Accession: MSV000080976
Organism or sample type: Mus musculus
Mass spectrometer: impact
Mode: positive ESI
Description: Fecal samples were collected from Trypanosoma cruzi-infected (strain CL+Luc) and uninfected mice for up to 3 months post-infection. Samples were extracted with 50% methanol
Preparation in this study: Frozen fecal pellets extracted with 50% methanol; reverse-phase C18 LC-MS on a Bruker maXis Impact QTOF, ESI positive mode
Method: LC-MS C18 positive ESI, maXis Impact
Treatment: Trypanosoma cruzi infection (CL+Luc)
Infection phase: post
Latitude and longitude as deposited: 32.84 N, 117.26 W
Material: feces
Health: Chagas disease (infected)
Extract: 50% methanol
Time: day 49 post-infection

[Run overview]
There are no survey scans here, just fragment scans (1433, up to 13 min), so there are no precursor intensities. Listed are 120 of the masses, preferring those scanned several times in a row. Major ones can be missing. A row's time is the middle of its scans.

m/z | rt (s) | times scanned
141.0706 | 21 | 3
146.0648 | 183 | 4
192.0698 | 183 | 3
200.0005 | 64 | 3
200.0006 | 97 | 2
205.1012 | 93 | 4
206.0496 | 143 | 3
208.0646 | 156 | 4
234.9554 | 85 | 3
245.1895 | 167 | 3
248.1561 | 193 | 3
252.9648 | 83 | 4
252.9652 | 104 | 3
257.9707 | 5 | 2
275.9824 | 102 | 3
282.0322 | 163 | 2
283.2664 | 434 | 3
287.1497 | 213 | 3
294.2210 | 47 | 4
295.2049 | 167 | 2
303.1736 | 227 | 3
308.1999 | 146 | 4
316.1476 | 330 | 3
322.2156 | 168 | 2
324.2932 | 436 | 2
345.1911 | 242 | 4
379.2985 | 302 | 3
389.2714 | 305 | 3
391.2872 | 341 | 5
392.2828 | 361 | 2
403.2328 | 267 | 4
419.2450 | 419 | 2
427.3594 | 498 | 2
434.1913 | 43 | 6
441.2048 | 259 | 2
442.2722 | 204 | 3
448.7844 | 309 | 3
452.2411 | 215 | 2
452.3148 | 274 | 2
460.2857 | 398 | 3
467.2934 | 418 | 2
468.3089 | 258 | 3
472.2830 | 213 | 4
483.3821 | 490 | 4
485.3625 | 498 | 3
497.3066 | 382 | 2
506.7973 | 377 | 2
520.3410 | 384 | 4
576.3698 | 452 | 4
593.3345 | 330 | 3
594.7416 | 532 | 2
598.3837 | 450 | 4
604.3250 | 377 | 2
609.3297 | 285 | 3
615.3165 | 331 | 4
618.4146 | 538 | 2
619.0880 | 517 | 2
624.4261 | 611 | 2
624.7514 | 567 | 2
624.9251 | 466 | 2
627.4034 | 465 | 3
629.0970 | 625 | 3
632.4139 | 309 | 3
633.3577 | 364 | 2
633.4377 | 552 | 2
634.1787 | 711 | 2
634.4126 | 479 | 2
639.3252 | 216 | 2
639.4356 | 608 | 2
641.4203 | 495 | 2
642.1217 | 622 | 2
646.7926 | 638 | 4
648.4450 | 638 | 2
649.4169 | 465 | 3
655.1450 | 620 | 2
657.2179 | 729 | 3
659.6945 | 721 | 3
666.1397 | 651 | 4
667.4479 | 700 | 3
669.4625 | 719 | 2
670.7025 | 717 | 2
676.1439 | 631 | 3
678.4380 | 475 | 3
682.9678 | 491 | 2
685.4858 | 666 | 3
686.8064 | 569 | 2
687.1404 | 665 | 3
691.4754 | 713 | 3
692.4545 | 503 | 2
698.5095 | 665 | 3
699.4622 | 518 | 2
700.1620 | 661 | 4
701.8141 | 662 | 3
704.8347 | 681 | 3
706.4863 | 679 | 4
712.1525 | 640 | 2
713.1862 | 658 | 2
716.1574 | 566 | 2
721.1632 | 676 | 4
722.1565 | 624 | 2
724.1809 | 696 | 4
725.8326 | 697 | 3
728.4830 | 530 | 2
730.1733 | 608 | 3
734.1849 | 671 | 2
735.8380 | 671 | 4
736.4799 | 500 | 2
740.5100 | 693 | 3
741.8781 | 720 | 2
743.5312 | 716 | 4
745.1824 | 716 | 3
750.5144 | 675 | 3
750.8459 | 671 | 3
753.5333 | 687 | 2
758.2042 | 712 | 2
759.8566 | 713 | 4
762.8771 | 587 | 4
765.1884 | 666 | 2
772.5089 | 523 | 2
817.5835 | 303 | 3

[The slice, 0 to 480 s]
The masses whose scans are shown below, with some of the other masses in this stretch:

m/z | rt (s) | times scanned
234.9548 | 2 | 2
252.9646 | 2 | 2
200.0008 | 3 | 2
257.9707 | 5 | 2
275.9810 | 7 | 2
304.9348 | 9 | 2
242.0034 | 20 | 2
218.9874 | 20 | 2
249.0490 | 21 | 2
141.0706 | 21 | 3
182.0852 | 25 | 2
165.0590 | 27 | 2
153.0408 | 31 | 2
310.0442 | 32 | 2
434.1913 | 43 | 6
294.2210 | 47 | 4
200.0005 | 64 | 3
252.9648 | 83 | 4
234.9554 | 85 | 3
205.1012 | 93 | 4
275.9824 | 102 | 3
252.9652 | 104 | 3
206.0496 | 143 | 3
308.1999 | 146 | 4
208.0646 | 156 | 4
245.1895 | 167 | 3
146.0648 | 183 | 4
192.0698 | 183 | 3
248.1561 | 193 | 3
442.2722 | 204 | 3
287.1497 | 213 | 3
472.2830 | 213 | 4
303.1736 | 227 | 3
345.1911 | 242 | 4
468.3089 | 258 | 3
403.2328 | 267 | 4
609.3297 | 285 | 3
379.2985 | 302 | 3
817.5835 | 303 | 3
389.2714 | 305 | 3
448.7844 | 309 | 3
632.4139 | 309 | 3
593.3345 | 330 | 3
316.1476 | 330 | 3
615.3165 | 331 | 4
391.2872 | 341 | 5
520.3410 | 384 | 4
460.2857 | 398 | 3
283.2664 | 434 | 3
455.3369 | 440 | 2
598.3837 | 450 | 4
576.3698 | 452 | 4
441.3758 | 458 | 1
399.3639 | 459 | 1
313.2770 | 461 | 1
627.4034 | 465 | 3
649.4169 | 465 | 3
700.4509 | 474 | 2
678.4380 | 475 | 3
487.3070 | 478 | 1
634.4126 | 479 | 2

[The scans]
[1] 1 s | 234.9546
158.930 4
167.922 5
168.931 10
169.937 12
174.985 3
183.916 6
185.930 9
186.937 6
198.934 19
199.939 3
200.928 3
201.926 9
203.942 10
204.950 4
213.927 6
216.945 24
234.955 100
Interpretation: Likely inorganic or metal-containing ion. (p = 0.80)

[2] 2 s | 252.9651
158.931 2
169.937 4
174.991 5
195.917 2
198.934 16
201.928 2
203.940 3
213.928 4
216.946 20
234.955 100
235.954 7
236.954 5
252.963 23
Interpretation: Likely inorganic or metal-containing ion. (p = 0.80)

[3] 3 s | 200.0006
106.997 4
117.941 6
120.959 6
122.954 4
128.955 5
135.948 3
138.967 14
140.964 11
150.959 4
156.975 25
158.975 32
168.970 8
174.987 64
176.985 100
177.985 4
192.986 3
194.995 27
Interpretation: Likely inorganic or metal-containing ion. (p = 0.80)

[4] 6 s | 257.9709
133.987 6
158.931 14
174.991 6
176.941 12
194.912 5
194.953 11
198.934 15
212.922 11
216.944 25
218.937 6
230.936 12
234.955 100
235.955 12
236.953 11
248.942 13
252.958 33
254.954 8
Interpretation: Likely inorganic or metal-containing ion. (p = 0.80)

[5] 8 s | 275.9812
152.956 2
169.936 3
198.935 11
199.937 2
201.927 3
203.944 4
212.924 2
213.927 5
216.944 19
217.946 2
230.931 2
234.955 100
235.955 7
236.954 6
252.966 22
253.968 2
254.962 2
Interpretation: Likely inorganic or metal-containing ion. (p = 0.80)

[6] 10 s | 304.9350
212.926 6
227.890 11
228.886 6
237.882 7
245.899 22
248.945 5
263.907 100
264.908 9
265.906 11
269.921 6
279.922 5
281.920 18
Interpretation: Likely inorganic or metal-containing ion. (p = 0.80)

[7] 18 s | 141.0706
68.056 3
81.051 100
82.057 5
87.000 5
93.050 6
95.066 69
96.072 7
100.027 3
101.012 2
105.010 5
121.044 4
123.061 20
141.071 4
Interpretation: Precursor loses H2O to 123.061, CH2O2 to 95.066.

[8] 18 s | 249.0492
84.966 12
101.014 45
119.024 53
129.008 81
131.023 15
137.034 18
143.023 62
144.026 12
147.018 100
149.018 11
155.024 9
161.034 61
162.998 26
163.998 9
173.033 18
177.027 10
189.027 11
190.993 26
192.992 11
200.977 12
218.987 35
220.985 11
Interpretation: Reads as calcium adduct ion (CaC11H14N2Cl+). (p = 0.58)

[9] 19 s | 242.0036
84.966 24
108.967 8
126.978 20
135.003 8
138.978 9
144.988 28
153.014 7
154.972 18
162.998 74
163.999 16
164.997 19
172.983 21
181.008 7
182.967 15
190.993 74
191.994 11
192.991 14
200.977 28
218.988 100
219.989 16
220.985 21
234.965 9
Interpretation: Likely inorganic or metal-containing ion. (p = 0.80)

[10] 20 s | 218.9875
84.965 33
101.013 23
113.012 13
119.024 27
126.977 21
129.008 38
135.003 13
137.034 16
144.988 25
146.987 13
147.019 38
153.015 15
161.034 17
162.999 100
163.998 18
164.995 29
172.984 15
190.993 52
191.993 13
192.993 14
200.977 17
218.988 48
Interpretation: Precursor loses H2O to 200.977, CO to 190.993, C2H2O3 to 144.988.

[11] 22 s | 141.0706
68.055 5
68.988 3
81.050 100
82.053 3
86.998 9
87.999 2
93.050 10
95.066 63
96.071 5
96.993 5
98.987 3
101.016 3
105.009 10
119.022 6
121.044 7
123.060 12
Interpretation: Precursor loses H2O to 123.060, CH2O2 to 95.066.

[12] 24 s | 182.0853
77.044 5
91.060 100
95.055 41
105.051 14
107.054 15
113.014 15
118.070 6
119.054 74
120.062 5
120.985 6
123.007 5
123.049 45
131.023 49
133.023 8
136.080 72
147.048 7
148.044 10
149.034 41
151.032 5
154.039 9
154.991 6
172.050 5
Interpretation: Precursor loses CH2O2 to 136.080, C2H5NO2 to 107.054.

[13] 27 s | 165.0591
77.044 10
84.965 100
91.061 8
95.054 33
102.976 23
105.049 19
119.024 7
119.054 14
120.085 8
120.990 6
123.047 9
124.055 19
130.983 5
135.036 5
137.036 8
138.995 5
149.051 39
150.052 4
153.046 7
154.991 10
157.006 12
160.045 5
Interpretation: Likely inorganic or metal-containing ion. This scan alone may not settle the call. (p = 0.74)

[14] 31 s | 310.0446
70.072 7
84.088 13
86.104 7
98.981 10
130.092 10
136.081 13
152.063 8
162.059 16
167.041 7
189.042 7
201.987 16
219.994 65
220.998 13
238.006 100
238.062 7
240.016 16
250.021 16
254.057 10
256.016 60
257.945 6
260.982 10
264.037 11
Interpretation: Precursor loses CH2O2 to 264.037, C2H4O2 to 250.021.

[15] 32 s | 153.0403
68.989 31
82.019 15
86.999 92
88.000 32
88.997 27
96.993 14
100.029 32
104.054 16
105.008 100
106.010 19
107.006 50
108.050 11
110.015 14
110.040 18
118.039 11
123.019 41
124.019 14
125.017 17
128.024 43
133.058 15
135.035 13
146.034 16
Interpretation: Best ion formula, uncertain: C5H5N4O2+. May be an in-source fragment. Some main peaks are unassigned, so the spectrum may be mixed.

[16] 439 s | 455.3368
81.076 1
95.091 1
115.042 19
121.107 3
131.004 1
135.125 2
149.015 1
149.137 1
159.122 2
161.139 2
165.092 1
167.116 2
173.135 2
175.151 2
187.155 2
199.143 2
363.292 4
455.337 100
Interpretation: Best ion formula, uncertain: C24H48NaO6+. This scan alone may not settle the call.

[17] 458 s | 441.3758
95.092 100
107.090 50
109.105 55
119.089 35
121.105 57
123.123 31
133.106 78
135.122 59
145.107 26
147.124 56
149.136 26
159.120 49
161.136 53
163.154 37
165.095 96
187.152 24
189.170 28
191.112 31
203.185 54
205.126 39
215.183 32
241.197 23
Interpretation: Composition C30H49O2+; not identified further. Some main peaks are unassigned, so the spectrum may be mixed.

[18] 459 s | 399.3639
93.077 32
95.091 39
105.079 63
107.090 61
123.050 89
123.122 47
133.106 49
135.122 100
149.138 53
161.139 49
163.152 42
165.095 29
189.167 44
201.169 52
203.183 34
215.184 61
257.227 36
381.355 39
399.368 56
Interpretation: Best ion formula, uncertain: C28H47O+. This scan alone may not settle the call.

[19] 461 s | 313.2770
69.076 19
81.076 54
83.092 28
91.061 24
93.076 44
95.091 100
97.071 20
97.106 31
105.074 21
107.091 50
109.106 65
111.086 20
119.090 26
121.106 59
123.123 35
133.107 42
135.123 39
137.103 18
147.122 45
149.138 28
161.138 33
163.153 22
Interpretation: Best ion formula, uncertain: C19H37O3+. This scan alone may not settle the call. Some main peaks are unassigned, so the spectrum may be mixed.

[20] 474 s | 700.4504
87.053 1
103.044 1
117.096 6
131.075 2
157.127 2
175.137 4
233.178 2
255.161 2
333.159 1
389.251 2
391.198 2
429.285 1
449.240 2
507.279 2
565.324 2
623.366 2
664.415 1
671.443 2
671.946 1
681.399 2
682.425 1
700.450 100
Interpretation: No confident match or formula.

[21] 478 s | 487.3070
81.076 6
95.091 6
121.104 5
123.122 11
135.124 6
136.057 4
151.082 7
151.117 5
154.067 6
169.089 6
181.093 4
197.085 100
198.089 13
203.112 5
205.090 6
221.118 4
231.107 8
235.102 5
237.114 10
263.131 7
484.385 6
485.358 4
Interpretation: Composition C29H43O6+; not identified further. This scan alone may not settle the call. Some main peaks are unassigned, so the spectrum may be mixed.

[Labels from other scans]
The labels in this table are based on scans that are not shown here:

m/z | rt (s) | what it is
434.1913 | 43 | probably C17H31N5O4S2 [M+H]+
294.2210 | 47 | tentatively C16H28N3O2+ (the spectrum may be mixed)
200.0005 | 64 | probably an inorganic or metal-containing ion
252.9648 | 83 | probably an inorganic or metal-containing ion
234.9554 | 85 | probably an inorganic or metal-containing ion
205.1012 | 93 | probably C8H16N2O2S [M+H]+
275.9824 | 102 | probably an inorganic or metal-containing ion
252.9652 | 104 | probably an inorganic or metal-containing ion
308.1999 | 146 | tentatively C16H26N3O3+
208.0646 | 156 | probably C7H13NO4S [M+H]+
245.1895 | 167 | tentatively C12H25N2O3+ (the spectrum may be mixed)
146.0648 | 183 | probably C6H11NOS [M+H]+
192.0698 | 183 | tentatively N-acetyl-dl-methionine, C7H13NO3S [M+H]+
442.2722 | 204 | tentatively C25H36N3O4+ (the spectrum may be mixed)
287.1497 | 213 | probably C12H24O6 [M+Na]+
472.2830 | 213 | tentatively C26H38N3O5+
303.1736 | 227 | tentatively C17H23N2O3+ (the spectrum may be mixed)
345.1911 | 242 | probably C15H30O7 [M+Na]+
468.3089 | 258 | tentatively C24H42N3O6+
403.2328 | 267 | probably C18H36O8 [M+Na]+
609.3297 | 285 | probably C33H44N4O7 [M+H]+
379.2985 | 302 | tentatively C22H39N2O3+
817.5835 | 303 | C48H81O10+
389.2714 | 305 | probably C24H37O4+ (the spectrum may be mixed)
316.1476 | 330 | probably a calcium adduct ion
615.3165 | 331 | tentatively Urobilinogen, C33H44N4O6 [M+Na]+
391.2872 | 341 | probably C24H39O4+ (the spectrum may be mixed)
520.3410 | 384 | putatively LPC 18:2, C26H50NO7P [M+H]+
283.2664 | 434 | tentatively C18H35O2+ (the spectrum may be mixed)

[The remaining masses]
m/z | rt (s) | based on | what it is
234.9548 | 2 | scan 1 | probably an inorganic or metal-containing ion
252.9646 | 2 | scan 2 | probably an inorganic or metal-containing ion
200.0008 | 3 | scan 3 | probably an inorganic or metal-containing ion
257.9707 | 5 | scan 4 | probably an inorganic or metal-containing ion
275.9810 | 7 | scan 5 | probably an inorganic or metal-containing ion
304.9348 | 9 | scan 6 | probably an inorganic or metal-containing ion
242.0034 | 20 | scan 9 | probably an inorganic or metal-containing ion
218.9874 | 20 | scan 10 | unlabelled
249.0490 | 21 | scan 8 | probably a calcium adduct ion
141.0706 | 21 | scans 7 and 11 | unlabelled
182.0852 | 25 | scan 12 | unlabelled
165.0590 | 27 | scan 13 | probably an inorganic or metal-containing ion
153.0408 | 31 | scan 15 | tentatively C5H5N4O2+ (the spectrum may be mixed)
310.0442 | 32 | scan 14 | unlabelled
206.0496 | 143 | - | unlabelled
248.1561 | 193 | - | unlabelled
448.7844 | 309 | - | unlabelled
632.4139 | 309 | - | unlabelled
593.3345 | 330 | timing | probably [M+H]+ of the molecule that gives 615.3165 (tentatively Urobilinogen)
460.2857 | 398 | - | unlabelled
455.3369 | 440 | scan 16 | tentatively C24H48NaO6+
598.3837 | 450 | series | probably an ethoxylated polymer, one of a series 44.026 Da apart in neutral mass
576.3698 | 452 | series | probably an ethoxylated polymer, one of a series 44.026 Da apart in neutral mass
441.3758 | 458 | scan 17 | probably C30H49O2+ (the spectrum may be mixed)
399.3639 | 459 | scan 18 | tentatively C28H47O+
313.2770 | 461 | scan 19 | tentatively C19H37O3+ (the spectrum may be mixed)
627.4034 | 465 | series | probably an ethoxylated polymer, one of a series 44.026 Da apart in neutral mass
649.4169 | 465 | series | probably an ethoxylated polymer, one of a series 44.026 Da apart in neutral mass
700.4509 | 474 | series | probably an ethoxylated polymer, one of a series 44.026 Da apart in neutral mass
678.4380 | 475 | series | probably an ethoxylated polymer, one of a series 44.026 Da apart in neutral mass
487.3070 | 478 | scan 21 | probably C29H43O6+ (the spectrum may be mixed)
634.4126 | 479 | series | probably an ethoxylated polymer, one of a series 44.026 Da apart in neutral mass

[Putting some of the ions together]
- At 331 s, 2 masses probably come from one molecule, tentatively Urobilinogen (C33H44N4O6): 615.3165 [M+Na]+ and 593.3345 [M+H]+.